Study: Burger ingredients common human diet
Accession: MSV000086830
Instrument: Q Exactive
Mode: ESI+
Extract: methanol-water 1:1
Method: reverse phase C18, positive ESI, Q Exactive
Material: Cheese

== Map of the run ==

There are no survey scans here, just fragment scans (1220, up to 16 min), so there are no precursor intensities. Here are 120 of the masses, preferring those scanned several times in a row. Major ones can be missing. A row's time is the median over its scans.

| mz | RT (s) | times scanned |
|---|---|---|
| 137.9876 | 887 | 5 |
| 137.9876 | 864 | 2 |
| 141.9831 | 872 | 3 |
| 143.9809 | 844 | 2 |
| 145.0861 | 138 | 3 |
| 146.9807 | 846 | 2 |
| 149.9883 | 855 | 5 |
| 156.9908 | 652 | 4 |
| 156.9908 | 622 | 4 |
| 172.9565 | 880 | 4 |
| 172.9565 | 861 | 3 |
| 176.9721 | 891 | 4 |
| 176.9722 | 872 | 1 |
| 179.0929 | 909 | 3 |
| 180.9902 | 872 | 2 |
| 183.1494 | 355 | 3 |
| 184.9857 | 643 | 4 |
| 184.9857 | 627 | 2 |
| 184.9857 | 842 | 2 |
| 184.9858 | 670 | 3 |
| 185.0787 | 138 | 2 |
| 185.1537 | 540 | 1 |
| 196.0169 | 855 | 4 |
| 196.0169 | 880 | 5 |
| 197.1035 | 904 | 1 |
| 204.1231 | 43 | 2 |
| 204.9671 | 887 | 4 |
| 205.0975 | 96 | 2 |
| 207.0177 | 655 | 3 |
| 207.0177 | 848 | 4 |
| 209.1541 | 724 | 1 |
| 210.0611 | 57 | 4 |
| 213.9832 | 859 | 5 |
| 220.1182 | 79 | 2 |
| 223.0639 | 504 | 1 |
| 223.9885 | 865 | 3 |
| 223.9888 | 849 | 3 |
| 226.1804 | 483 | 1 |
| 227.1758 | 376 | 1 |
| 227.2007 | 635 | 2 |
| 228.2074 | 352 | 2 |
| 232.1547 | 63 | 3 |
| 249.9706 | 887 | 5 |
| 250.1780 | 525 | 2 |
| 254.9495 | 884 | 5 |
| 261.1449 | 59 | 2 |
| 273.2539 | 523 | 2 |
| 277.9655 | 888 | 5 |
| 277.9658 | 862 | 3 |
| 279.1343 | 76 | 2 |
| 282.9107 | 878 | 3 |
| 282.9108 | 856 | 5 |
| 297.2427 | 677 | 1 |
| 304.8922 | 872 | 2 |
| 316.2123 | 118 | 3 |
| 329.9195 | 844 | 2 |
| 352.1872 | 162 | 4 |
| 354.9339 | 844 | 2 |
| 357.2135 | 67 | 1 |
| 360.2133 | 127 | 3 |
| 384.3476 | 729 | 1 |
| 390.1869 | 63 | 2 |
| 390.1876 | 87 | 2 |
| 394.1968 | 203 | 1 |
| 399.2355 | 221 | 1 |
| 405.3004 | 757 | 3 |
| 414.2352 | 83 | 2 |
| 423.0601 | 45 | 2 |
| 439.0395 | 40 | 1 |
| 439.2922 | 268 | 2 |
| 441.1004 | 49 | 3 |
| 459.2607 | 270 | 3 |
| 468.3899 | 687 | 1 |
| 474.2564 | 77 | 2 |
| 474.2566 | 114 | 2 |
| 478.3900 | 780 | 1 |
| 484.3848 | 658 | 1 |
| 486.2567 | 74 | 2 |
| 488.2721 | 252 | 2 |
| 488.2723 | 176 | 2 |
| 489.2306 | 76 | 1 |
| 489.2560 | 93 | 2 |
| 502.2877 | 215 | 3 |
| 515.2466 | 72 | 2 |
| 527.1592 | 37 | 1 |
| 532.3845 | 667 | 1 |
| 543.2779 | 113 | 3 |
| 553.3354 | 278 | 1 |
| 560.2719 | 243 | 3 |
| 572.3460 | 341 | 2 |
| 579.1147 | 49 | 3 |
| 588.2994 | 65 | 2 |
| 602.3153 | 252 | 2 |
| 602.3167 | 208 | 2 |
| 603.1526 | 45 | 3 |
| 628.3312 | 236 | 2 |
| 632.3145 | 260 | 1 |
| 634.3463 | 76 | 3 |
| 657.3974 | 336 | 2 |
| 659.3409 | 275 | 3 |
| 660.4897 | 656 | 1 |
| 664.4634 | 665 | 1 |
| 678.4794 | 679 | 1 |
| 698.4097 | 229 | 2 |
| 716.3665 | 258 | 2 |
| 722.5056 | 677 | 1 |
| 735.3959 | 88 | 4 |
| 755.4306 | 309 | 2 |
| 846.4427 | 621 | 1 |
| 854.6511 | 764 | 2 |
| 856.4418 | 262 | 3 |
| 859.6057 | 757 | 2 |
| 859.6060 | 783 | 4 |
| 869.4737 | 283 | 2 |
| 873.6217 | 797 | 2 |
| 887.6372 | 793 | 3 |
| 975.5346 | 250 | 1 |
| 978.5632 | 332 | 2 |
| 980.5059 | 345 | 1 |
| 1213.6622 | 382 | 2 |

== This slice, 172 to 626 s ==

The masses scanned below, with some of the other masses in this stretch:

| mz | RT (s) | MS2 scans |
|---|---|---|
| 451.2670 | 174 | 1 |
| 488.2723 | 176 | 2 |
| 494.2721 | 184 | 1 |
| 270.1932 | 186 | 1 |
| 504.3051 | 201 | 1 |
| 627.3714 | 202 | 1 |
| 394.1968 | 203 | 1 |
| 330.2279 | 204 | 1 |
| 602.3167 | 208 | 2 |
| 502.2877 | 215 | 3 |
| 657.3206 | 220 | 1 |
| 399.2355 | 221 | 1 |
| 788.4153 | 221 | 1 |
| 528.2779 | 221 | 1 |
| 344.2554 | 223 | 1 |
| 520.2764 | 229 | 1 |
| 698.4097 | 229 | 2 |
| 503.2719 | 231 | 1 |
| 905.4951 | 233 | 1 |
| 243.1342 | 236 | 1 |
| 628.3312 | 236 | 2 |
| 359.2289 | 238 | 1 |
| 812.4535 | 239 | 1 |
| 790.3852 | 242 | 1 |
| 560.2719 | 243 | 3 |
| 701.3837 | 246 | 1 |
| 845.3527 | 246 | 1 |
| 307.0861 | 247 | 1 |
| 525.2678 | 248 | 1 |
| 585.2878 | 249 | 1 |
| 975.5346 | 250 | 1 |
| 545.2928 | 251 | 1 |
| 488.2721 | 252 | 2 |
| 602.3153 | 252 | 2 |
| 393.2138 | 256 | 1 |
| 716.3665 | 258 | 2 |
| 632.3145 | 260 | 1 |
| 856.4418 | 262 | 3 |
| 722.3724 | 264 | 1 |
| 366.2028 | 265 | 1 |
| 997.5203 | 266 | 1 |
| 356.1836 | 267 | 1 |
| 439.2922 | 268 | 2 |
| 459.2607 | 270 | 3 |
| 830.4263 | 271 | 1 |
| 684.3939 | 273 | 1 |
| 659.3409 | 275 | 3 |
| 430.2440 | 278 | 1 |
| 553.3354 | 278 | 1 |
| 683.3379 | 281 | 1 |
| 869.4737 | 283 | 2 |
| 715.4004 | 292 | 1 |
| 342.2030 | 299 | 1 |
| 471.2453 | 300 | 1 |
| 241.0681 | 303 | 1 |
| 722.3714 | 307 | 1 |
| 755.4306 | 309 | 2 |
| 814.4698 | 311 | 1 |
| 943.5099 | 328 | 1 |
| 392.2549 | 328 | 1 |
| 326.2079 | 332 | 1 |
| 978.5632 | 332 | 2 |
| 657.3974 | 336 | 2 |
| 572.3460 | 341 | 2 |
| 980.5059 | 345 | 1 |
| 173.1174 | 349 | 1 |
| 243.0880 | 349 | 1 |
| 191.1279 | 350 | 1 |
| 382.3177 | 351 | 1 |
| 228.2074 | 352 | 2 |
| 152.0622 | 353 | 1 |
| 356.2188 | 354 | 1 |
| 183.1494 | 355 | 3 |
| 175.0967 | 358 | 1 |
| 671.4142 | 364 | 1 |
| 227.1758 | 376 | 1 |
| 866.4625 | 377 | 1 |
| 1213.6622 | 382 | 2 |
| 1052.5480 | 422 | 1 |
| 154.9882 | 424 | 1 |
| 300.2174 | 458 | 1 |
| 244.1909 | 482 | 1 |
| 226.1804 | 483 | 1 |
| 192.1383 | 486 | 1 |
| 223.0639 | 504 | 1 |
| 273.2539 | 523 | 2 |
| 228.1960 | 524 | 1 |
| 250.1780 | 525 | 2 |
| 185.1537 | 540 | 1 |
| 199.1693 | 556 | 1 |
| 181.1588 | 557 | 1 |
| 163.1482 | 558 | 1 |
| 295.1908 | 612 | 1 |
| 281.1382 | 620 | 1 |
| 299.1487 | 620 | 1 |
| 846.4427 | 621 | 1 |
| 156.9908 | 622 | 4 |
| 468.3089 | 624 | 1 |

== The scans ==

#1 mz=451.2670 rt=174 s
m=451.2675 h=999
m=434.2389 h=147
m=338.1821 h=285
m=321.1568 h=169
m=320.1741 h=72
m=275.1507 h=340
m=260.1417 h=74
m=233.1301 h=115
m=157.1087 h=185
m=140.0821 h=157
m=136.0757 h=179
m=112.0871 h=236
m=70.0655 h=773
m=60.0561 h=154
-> Fragments: 338.1821 C15H24N5O4+, 275.1507 C14H19N4O2+, 112.0871 C5H10N3+, 70.0655 C4H8N+. [M+H]+ of C21H34N6O5; a weak lead is Arg-Tyr-Ile, CCC(C)C(NC(=O)C(Cc1ccc(O)cc1)NC(=O)C(N)CCCN=C(N)N)C(=O)O or something close to it. Class: Polypeptides.

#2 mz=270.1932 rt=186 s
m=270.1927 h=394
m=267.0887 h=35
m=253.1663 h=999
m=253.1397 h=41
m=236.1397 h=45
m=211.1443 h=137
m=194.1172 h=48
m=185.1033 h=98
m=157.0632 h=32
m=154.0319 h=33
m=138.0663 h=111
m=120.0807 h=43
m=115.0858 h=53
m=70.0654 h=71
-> Fragment formulas: 253.1663 C12H21N4O2+, 211.1443 C11H19N2O2+, 185.1033 C7H13N4O2+, 138.0663 C6H8N3O+. C12H24N5O2+; most likely C12H23N5O2 as [M+H]+. No structure assigned. Class: Carboxylic acids and derivatives.
Chance of each structure for C12H23N5O2 [M+H]+: cyclo(L-Leu-Arg), CC(C)CC1NC(=O)C(CCCNC(=N)N)NC1=O: 0.15; CCC(C)C1NC(=O)C(CCCNC(=N)N)NC1=O (in silico): 0.03; not listed: 0.82

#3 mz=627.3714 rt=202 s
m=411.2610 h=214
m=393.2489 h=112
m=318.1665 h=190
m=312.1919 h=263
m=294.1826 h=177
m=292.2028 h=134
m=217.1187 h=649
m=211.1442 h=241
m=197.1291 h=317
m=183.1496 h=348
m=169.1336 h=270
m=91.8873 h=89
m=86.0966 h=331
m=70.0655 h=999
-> Peaks explained: 217.1187 C9H17N2O4+, 197.1291 C10H17N2O2+, 183.1496 C10H19N2O+, 169.1336 C9H17N2O+, 86.0966 C5H12N+, 70.0655 C4H8N+. [M+H]+ of C29H50N6O9; a weak lead is CCC(C)C(NC(=O)C1CCCN1C(=O)C(N)C(C)C)C(=O)NC(C(=O)N1CCCC1C(=O)NC(C(=O)O)C(C)O)C(C)O or something close to it. Class: Polypeptides.
Chance of each structure for C29H50N6O9 [M+H]+: CCC(C)C(NC(=O)C1CCCN1C(=O)C(N)C(C)C)C(=O)NC(C(=O)N1CCCC1C(=O)NC(C(=O)O)C(C)O)C(C)O: 0.12; CC(C)CC(NC(=O)C1CCCN1C(=O)C(N)C(C)C)C(=O)NC(C(=O)N1CCCC1C(=O)NC(C(=O)O)C(C)O)C(C)O (in silico): 0.03; not listed: 0.85

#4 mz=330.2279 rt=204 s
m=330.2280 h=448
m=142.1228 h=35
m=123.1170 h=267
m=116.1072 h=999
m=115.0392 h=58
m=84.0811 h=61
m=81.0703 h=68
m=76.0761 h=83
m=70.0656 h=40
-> Assigned product ions: 123.1170 C9H15+, 116.1072 C6H14NO+, 76.0761 C3H10NO+. C17H32NO5+; most likely C17H31NO5 as [M+H]+. No structure assigned. Class: Fatty Acyls.
Chance of each structure for C17H31NO5 [M+H]+: COCCN1C(C)(C)CC(OC(=O)CCCC(=O)O)CC1(C)C (in silico): 0.09; COCCN1C(C)(C)CC(OC(=O)CCC(=O)OC)CC1(C)C (in silico): 0.06; not listed: 0.85

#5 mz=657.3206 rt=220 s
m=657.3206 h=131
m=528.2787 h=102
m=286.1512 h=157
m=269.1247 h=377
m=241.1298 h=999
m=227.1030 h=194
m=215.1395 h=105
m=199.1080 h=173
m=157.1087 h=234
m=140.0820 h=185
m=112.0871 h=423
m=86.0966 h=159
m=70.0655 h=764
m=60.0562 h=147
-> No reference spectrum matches. No formula scored well. Precursor loses C5H7NO3 to 528.2787. By mass alone: 157.1087 C6H13N4O+, 140.0820 C6H10N3O+, 112.0871 C5H10N3+, 86.0966 C5H12N+, 70.0655 C4H8N+. Often a marker: 86.0966 (leucine or isoleucine immonium), 70.0655 (proline immonium); isomers are possible.

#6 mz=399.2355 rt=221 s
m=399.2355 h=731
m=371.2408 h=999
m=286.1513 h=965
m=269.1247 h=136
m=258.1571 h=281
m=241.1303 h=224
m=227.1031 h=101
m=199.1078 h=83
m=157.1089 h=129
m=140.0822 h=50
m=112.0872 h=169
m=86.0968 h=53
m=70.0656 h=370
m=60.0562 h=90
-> Fragment formulas: 371.2408 C16H31N6O4+, 286.1513 C11H20N5O4+. Tentative composition C17H31N6O5+.

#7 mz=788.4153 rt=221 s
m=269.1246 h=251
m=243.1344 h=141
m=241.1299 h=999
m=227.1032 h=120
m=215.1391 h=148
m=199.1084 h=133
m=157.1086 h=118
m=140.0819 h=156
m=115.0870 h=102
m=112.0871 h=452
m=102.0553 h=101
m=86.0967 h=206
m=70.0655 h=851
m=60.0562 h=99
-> Peaks explained: 269.1246 C11H17N4O4+, 241.1299 C10H17N4O3+, 112.0871 C5H10N3+, 70.0655 C4H8N+. Tentative composition C33H58N9O13+. Class: Polypeptides.

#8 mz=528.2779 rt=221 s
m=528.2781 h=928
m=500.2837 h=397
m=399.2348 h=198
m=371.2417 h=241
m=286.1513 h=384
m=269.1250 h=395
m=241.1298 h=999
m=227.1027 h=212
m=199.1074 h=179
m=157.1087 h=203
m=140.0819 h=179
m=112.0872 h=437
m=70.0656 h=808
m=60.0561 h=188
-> Assigned product ions: 241.1298 C10H17N4O3+, 112.0872 C5H10N3+, 70.0656 C4H8N+. Tentative composition C22H38N7O8+.

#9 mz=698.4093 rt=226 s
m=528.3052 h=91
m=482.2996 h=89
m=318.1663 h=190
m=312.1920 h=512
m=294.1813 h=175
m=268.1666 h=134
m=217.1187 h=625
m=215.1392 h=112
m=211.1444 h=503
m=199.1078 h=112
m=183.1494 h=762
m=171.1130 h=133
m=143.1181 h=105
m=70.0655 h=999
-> Fragment formulas: 183.1494 C10H19N2O+, 70.0655 C4H8N+. C32H56N7O10+; most likely C32H55N7O10 as [M+H]+. No structure assigned.

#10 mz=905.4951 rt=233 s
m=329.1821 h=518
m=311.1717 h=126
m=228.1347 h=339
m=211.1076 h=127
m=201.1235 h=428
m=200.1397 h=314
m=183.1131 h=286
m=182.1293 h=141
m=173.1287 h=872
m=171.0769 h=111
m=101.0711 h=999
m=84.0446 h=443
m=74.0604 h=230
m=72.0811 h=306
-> Peaks explained: 173.1287 C8H17N2O2+, 101.0711 C4H9N2O+. Tentative composition C38H69N10O15+.

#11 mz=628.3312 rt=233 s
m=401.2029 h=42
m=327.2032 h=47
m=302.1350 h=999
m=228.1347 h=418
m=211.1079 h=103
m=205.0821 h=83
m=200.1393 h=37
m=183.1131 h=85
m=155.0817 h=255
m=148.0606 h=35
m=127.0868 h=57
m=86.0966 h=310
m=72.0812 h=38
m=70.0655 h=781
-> Peaks explained: 302.1350 C12H20N3O6+, 228.1347 C10H18N3O3+, 70.0655 C4H8N+. C27H46N7O10+; most likely C27H45N7O10 as [M+H]+. No structure assigned.

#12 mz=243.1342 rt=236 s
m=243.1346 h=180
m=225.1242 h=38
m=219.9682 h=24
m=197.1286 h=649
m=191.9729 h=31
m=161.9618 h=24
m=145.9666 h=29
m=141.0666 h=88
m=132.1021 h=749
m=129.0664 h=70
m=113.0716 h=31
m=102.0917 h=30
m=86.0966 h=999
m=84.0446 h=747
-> Fragment formulas: 197.1286 C10H17N2O2+, 132.1021 C6H14NO2+, 86.0966 C5H12N+, 84.0446 C4H6NO+. C11H19N2O4+; most likely C11H18N2O4 as [M+H]+. No structure assigned.
Chance of each structure for C11H18N2O4 [M+H]+: 3-(5-butan-2-yl-3,6-dioxopiperazin-2-yl)propanoic acid, CCC(C)C1NC(=O)C(CCC(=O)O)NC1=O: 0.05; PyroglutamylIsoleucine, CCC(C)C(NC(=O)C1CCC(=O)N1)C(=O)O: 0.05; Pyroglutamylleucine, CC(C)CC(NC(=O)C1CCC(=O)N1)C(=O)O: 0.05; not listed: 0.85

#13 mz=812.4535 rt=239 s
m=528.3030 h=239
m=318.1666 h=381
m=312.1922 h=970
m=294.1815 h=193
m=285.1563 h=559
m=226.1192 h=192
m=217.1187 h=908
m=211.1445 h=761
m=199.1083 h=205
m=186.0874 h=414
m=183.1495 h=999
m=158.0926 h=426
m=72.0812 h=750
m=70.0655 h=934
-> Assigned ions: 312.1922 C15H26N3O4+, 217.1187 C9H17N2O4+, 211.1445 C11H19N2O2+, 183.1495 C10H19N2O+, 72.0812 C4H10N+, 70.0655 C4H8N+. Tentative composition C36H62N9O12+.

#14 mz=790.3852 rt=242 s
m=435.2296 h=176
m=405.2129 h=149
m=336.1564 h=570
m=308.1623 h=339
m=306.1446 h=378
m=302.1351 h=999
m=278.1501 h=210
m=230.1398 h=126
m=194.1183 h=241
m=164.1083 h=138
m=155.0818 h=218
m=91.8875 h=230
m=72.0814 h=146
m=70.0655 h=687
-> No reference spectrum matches. No formula scored well. By mass alone: 155.0818 C7H11N2O2+, 70.0655 C4H8N+. Often a marker: 70.0655 (proline immonium); isomers are possible.

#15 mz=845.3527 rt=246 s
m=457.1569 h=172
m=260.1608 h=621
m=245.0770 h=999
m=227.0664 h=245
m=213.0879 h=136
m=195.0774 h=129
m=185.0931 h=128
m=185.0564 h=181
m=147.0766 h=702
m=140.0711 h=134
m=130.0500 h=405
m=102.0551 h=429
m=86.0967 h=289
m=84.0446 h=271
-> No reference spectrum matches. No formula scored well. By mass alone: 147.0766 C5H11N2O3+, 130.0500 C5H8NO3+, 102.0551 C4H8NO2+, 86.0967 C5H12N+, 84.0446 C4H6NO+. Often a marker: 86.0967 (leucine or isoleucine immonium), 84.0446 (glutamate or glutamine fragment); isomers are possible.

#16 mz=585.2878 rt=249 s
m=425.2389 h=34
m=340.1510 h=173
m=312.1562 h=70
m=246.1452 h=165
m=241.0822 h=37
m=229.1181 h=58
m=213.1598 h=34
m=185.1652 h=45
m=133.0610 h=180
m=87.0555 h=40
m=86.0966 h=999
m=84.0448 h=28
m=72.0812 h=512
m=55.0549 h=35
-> Tentative composition C25H41N6O10+. Another ion of the same compound would help confirm this.

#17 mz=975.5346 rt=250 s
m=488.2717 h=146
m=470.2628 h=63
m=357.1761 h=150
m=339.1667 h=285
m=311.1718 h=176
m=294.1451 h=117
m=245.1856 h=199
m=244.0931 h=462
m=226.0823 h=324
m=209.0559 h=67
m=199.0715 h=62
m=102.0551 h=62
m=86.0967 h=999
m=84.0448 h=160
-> Tentative composition C42H75N10O16+. Another ion of the same compound would help confirm this.

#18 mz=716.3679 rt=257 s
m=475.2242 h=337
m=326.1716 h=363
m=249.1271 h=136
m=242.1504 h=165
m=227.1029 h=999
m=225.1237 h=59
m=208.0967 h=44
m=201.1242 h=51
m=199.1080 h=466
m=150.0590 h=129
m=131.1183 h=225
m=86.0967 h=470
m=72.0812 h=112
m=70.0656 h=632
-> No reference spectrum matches. No formula scored well. By mass alone: 131.1183 C6H15N2O+, 86.0967 C5H12N+, 72.0812 C4H10N+, 70.0656 C4H8N+. Often a marker: 86.0967 (leucine or isoleucine immonium), 70.0656 (proline immonium); isomers are possible.

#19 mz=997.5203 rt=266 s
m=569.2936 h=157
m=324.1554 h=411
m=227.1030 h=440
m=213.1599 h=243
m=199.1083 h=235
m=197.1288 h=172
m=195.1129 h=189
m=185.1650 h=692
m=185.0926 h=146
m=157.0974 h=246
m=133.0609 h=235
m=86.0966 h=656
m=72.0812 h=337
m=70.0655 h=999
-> Fragments: 227.1030 C10H15N2O4+, 185.1650 C10H21N2O+, 86.0966 C5H12N+, 70.0655 C4H8N+. C44H73N10O16+; most likely C44H72N10O16 as [M+H]+. No structure assigned.

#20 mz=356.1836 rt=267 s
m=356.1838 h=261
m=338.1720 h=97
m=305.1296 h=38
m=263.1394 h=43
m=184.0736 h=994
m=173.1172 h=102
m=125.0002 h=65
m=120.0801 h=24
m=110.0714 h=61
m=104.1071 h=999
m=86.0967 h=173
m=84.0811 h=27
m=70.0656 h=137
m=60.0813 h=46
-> Fragments: 338.1720 C14H29NO6P+, 184.0736 C5H15NO4P+, 173.1172 C9H17O3+, 104.1071 C5H14NO+, 86.0967 C5H12N+, 70.0656 C4H8N+. Likely the lipid LPC 6:0 (C14H30NO7P, [M+H]+).

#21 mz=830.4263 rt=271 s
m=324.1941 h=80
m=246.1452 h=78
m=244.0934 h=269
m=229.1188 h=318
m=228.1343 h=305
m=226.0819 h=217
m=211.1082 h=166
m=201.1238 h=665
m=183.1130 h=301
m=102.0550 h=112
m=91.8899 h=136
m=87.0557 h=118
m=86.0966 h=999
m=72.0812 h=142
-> Fragments: 244.0934 C9H14N3O5+, 229.1188 C10H17N2O4+, 228.1343 C10H18N3O3+, 201.1238 C9H17N2O3+, 183.1130 C9H15N2O2+, 86.0966 C5H12N+. C35H60N9O14+; most likely C35H59N9O14 as [M+H]+. No structure assigned.

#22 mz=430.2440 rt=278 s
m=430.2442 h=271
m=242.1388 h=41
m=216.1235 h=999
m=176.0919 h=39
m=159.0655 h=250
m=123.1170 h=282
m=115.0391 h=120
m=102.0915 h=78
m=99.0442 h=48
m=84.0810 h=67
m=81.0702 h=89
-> Fragment formulas: 216.1235 C10H18NO4+, 123.1170 C9H15+. Composition C21H36NO8+; not identified further. Class: Carboxylic acids and derivatives.

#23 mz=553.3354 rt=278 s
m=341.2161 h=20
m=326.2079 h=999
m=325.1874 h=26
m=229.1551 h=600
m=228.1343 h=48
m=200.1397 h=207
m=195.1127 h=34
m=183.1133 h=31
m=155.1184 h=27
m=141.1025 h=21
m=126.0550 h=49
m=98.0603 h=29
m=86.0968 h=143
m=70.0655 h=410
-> Tentative composition C26H45N6O7+. This spectrum alone may not be enough to confirm it.

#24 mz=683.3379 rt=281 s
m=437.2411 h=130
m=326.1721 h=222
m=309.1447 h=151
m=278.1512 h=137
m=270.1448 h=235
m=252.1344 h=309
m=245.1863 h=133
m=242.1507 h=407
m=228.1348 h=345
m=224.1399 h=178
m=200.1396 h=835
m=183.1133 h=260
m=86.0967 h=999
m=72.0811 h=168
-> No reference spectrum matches. No formula scored well. By mass alone: 86.0967 C5H12N+, 72.0811 C4H10N+. Often a marker: 86.0967 (leucine or isoleucine immonium); isomers are possible.

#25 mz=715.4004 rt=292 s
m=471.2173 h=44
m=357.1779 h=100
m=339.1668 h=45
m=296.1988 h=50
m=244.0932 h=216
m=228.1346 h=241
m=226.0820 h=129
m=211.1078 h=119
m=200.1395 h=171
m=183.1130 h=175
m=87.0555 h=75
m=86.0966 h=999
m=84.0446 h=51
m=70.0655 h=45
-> Assigned product ions: 244.0932 C9H14N3O5+, 228.1346 C10H18N3O3+, 183.1130 C9H15N2O2+, 86.0966 C5H12N+. C31H55N8O11+; most likely C31H54N8O11 as [M+H]+. No structure assigned.

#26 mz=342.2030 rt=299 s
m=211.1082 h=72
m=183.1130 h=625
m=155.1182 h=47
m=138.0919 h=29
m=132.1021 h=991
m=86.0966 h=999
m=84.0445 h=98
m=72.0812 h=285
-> Peaks explained: 183.1130 C9H15N2O2+, 132.1021 C6H14NO2+, 86.0966 C5H12N+. C16H28N3O5+; most likely C16H27N3O5 as [M+H]+. No structure assigned. Class: Carboxylic acids and derivatives.
Chance of each structure for C16H27N3O5 [M+H]+: CC(C)CC(NC(=O)C(NC(=O)C1CCC(=O)N1)C(C)C)C(=O)O (in silico): 0.09; CCC(C)C(NC(=O)C(NC(=O)C1CCC(=O)N1)C(C)C)C(=O)O (in silico): 0.04; not listed: 0.87

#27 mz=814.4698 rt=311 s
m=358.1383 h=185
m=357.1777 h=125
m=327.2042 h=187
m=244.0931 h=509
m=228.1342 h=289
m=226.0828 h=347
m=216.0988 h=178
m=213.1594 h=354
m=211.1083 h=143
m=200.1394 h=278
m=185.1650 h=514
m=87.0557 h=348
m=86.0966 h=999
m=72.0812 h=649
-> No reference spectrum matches. No formula scored well. By mass alone: 87.0557 C3H7N2O+, 86.0966 C5H12N+, 72.0812 C4H10N+. Often a marker: 86.0966 (leucine or isoleucine immonium); isomers are possible.

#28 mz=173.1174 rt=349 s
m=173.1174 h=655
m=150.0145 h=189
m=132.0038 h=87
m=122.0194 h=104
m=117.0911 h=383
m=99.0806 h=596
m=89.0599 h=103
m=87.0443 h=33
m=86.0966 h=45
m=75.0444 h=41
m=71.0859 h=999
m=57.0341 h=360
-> Peaks explained: 117.0911 C6H13O2+, 99.0806 C6H11O+, 71.0859 C5H11+. Composition C9H17O3+; not identified further.
Chance of each structure: [(2R)-2,3-dihydroxypropyl] hexanoate, CCCCCC(=O)OCC(O)CO as [M+H-H2O]+: 0.28; oxiran-2-ylmethyl hexanoate, CCCCCC(=O)OCC1CO1 as [M+H]+: 0.07; not listed: 0.65

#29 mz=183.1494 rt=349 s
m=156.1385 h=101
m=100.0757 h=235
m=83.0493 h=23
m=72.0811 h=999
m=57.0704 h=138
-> Fragment formulas: 100.0757 C5H10NO+, 72.0811 C4H10N+, 57.0704 C4H9+. Composition C10H19N2O+; not identified further.

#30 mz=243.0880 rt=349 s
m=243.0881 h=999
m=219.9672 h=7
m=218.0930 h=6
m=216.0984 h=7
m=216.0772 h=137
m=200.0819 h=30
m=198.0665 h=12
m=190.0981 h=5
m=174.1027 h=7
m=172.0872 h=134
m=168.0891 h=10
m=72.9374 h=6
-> Peaks explained: 216.0772 C11H10N3O2+, 172.0872 C10H10N3+. [M+H]+ of lumichrome (C12H10N4O2); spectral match. n1c2cc(C)c(C)cc2nc2nc(O)nc(O)c12. Class: Organoheterocyclic compounds > Pteridines and derivatives.

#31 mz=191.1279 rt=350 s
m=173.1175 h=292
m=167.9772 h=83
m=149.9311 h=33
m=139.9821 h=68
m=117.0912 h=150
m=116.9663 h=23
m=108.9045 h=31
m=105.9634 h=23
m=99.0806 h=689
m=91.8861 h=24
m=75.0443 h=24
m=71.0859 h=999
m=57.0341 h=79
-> Assigned ions: 99.0806 C6H11O+, 71.0859 C5H11+. C9H19O4+; most likely C9H18O4 as [M+H]+. No structure assigned.
Chance of each structure for C9H18O4 [M+H]+: [(2R)-2,3-dihydroxypropyl] hexanoate, CCCCCC(=O)OCC(O)CO: 0.49; not listed: 0.51

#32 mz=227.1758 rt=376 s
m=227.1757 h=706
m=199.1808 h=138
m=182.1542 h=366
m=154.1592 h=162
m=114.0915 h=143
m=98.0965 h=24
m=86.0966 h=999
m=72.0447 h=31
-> Fragments: 182.1542 C11H20NO+, 154.1592 C10H20N+, 86.0966 C5H12N+. Composition C12H23N2O2+; not identified further. Class: Carboxylic acids and derivatives.

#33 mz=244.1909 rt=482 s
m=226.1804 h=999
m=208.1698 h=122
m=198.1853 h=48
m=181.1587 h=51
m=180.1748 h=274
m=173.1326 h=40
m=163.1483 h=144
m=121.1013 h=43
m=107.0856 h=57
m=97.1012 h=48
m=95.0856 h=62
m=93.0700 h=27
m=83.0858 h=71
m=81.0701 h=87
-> Fragments: 226.1804 C13H24NO2+, 208.1698 C13H22NO+, 180.1748 C12H22N+, 163.1483 C12H19+, 83.0858 C6H11+, 81.0701 C6H9+. C13H26NO3+; most likely C13H25NO3 as [M+H]+. No structure assigned.
Chance of each structure for C13H25NO3 [M+H]+: 13-amino-13-oxotridecanoic acid, NC(=O)CCCCCCCCCCCC(=O)O (in silico): 0.21; not listed: 0.79

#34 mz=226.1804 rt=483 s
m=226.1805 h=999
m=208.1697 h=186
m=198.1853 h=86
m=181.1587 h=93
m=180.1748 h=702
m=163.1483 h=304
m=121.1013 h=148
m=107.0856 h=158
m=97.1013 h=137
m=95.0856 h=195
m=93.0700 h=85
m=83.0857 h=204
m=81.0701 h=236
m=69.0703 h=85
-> Comes out with scan 33, and the two masses fit one molecule, C13H25NO3, as [M+H]+ there and [M+H-H2O]+ here. The ion is then C13H24NO2+.

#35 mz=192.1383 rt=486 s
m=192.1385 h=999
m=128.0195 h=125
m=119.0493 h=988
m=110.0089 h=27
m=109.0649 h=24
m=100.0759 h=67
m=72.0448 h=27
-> Assigned ions: 119.0493 C8H7O+, 100.0759 C5H10NO+. Composition C12H18NO+; not identified further. Class: Benzene and substituted derivatives.

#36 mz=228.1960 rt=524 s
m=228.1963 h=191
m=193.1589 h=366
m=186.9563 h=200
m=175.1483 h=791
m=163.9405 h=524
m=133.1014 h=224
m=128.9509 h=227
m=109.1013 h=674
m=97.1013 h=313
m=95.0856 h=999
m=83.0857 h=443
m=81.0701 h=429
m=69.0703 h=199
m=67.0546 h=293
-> Fragments: 193.1589 C13H21O+, 175.1483 C13H19+, 109.1013 C8H13+, 95.0856 C7H11+, 83.0857 C6H11+, 81.0701 C6H9+. Composition C13H26NO2+; not identified further. Class: Fatty Acyls.

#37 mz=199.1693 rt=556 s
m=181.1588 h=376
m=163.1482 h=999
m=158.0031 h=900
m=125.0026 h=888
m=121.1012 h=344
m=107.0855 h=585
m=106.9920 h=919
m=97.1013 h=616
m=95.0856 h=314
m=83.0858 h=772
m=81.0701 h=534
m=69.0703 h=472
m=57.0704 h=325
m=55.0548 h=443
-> Peaks explained: 163.1482 C12H19+, 83.0858 C6H11+. Composition C12H23O2+; not identified further.

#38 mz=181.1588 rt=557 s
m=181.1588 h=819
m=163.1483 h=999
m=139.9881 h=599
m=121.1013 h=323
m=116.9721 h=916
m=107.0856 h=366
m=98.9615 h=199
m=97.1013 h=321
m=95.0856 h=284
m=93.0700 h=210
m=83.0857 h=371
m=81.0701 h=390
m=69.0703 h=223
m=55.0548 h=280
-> Peaks explained: 163.1483 C12H19+, 83.0857 C6H11+, 81.0701 C6H9+. Composition C12H21O+; not identified further.

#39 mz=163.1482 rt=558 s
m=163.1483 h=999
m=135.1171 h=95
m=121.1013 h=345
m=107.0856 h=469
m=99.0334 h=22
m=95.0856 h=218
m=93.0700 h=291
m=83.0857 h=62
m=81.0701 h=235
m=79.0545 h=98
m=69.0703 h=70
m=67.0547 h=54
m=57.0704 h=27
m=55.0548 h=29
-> Fragments: 121.1013 C9H13+, 107.0856 C8H11+. Composition C12H19+; not identified further.

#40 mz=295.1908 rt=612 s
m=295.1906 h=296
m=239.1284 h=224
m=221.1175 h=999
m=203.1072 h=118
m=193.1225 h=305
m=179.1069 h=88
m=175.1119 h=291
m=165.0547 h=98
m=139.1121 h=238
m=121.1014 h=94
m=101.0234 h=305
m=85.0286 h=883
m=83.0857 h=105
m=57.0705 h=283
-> Fragment formulas: 221.1175 C13H17O3+, 193.1225 C12H17O2+, 175.1119 C12H15O+, 101.0234 C4H5O3+, 85.0286 C4H5O2+, 57.0705 C4H9+. C17H27O4+; most likely C17H26O4 as [M+H]+. No structure assigned.

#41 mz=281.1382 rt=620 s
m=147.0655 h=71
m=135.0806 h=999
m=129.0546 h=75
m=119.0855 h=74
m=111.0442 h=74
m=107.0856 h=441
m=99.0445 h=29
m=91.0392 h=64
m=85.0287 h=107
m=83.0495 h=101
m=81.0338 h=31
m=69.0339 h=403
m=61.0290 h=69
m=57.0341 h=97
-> Assigned product ions: 135.0806 C9H11O+, 107.0856 C8H11+, 69.0339 C4H5O+. Composition C15H21O5+; not identified further.
Chance of each structure for C15H22O6 [M+H-H2O]+: Cc1ccc(C2OC(CO)C(O)C(C(O)CO)O2)cc1C: 0.27; Cc1ccc(C2OCC(O)C(C(O)C(O)CO)O2)cc1C: 0.09; Cc1ccc(C2OCC(O)C(C(O)C(O)CO)O2)c(C)c1: 0.07; not listed: 0.57

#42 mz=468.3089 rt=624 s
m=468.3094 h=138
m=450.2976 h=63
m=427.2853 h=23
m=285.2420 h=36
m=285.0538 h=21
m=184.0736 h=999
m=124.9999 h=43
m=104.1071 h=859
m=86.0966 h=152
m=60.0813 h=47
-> Assigned product ions: 184.0736 C5H15NO4P+, 104.1071 C5H14NO+. [M+H]+ of LPC 14:0, C22H46NO7P (rule-based lipid annotation).

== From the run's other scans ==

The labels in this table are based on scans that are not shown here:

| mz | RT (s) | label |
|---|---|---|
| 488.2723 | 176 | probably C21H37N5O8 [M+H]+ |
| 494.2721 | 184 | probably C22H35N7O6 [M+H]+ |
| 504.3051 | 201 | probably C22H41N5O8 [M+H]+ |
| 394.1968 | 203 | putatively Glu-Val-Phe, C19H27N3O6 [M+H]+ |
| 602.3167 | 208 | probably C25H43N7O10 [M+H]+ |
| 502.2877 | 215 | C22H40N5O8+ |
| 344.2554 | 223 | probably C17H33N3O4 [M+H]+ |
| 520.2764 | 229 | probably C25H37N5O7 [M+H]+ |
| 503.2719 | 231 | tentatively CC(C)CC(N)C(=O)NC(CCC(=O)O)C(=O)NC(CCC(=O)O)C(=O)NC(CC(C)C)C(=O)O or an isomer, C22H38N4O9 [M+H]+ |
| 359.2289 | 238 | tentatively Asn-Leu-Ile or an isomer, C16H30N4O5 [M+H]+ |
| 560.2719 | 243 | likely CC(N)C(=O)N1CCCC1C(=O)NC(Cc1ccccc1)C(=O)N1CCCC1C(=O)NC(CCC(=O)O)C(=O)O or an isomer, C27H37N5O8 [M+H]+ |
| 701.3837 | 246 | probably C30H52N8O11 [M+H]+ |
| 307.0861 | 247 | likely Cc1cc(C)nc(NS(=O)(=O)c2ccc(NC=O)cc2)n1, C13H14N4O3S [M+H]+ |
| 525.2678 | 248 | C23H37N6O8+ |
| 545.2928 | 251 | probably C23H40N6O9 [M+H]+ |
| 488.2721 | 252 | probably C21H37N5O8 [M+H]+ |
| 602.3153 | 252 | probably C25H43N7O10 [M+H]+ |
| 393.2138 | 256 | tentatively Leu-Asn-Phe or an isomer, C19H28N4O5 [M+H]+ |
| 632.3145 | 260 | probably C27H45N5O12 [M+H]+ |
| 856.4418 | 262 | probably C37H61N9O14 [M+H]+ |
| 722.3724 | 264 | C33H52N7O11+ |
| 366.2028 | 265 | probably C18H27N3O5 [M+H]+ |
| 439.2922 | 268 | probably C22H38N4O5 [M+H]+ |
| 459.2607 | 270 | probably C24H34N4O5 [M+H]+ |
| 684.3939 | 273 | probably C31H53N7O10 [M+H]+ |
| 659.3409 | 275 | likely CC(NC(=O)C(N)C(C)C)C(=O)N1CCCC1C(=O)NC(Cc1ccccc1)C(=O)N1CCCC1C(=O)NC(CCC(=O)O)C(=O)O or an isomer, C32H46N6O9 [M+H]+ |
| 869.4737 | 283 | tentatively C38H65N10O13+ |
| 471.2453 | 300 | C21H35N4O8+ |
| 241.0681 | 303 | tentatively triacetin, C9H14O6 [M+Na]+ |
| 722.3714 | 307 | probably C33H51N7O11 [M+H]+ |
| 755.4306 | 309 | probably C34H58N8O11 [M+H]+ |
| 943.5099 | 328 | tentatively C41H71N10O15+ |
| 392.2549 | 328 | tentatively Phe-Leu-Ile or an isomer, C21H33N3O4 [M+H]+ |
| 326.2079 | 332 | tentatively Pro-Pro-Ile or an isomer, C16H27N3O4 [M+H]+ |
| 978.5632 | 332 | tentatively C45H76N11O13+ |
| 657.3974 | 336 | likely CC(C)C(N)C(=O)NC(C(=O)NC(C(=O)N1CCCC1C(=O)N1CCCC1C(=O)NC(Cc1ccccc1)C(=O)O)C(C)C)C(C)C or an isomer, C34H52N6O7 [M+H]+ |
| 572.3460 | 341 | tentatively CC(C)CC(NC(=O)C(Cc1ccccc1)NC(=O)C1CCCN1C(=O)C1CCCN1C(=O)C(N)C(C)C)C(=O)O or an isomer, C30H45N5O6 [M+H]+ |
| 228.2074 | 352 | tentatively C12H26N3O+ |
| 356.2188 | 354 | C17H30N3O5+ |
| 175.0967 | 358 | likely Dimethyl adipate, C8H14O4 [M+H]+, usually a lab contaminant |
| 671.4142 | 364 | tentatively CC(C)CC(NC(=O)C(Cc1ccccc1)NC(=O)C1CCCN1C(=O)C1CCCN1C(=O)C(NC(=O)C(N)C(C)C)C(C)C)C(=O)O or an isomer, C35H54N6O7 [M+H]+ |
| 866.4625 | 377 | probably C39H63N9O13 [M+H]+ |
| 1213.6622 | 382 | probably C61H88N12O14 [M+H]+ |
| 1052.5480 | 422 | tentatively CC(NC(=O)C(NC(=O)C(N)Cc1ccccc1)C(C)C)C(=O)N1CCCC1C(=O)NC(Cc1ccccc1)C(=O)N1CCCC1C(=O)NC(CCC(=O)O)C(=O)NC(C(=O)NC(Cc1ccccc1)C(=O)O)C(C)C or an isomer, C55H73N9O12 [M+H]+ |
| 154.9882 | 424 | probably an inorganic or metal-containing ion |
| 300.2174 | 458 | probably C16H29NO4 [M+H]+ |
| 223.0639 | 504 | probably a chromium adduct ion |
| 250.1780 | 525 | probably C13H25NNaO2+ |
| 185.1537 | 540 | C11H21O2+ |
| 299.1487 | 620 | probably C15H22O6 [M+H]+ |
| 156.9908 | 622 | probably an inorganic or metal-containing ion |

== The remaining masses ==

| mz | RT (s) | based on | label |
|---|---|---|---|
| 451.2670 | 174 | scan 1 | tentatively Arg-Tyr-Ile or an isomer, C21H34N6O5 [M+H]+ |
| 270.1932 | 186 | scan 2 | probably C12H23N5O2 [M+H]+ |
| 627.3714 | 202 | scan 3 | tentatively CCC(C)C(NC(=O)C1CCCN1C(=O)C(N)C(C)C)C(=O)NC(C(=O)N1CCCC1C(=O)NC(C(=O)O)C(C)O)C(C)O or an isomer, C29H50N6O9 [M+H]+ |
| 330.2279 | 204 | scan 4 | probably C17H31NO5 [M+H]+ |
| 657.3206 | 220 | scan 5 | not assigned |
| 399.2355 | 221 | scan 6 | tentatively C17H31N6O5+ |
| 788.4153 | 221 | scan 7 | tentatively C33H58N9O13+ |
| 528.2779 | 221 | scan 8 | tentatively C22H38N7O8+ |
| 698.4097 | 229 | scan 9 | probably C32H55N7O10 [M+H]+ |
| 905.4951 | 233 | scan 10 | tentatively C38H69N10O15+ |
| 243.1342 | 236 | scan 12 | probably C11H18N2O4 [M+H]+ |
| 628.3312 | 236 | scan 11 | probably C27H45N7O10 [M+H]+ |
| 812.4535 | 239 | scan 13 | tentatively C36H62N9O12+ |
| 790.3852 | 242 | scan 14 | not assigned |
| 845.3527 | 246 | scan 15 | not assigned |
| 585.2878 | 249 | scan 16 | tentatively C25H41N6O10+ |
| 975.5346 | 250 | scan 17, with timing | probably [2M+H]+ of the molecule that gives 488.2721 (C21H37N5O8) |
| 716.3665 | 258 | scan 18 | not assigned |
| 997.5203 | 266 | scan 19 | probably C44H72N10O16 [M+H]+ |
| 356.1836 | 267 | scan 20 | likely LPC 6:0, C14H30NO7P [M+H]+ |
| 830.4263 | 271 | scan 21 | probably C35H59N9O14 [M+H]+ |
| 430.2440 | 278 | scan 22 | C21H36NO8+ |
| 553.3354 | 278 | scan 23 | tentatively C26H45N6O7+ |
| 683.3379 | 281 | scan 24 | not assigned |
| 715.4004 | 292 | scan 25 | probably C31H54N8O11 [M+H]+ |
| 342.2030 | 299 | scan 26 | probably C16H27N3O5 [M+H]+ |
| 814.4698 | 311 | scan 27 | not assigned |
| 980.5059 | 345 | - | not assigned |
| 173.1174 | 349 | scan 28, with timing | probably [M+H-H2O]+ of the molecule that gives 191.1279 (C9H18O4) |
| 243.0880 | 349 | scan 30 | putatively lumichrome, C12H10N4O2 [M+H]+ |
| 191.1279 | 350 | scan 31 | probably C9H18O4 [M+H]+ |
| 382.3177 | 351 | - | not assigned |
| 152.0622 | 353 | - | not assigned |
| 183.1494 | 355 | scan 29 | C10H19N2O+ |
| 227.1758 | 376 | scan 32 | C12H23N2O2+ |
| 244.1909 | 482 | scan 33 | probably C13H25NO3 [M+H]+ |
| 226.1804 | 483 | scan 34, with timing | probably [M+H-H2O]+ of the molecule that gives 244.1909 (C13H25NO3) |
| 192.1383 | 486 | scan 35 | C12H18NO+ |
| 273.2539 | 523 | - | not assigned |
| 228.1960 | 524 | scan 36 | C13H26NO2+ |
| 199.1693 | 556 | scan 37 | C12H23O2+ |
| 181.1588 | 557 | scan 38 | C12H21O+ |
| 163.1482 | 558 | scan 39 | C12H19+ |
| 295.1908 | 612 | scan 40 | probably C17H26O4 [M+H]+ |
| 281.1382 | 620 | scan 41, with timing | probably [M+H-H2O]+ of the molecule that gives 299.1487 (C15H22O6) |
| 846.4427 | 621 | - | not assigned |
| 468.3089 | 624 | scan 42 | LPC 14:0, C22H46NO7P [M+H]+ |

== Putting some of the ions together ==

- At 252 s, 2 masses probably come from one molecule, C21H37N5O8: 488.2721 [M+H]+ and 975.5346 [2M+H]+.
- At 350 s, 2 masses probably come from one molecule, C9H18O4: 191.1279 [M+H]+ and 173.1174 [M+H-H2O]+.
- At 482 s, 2 masses probably come from one molecule, C13H25NO3: 244.1909 [M+H]+ and 226.1804 [M+H-H2O]+.
- At 620 s, 2 masses probably come from one molecule, C15H22O6: 299.1487 [M+H]+ and 281.1382 [M+H-H2O]+.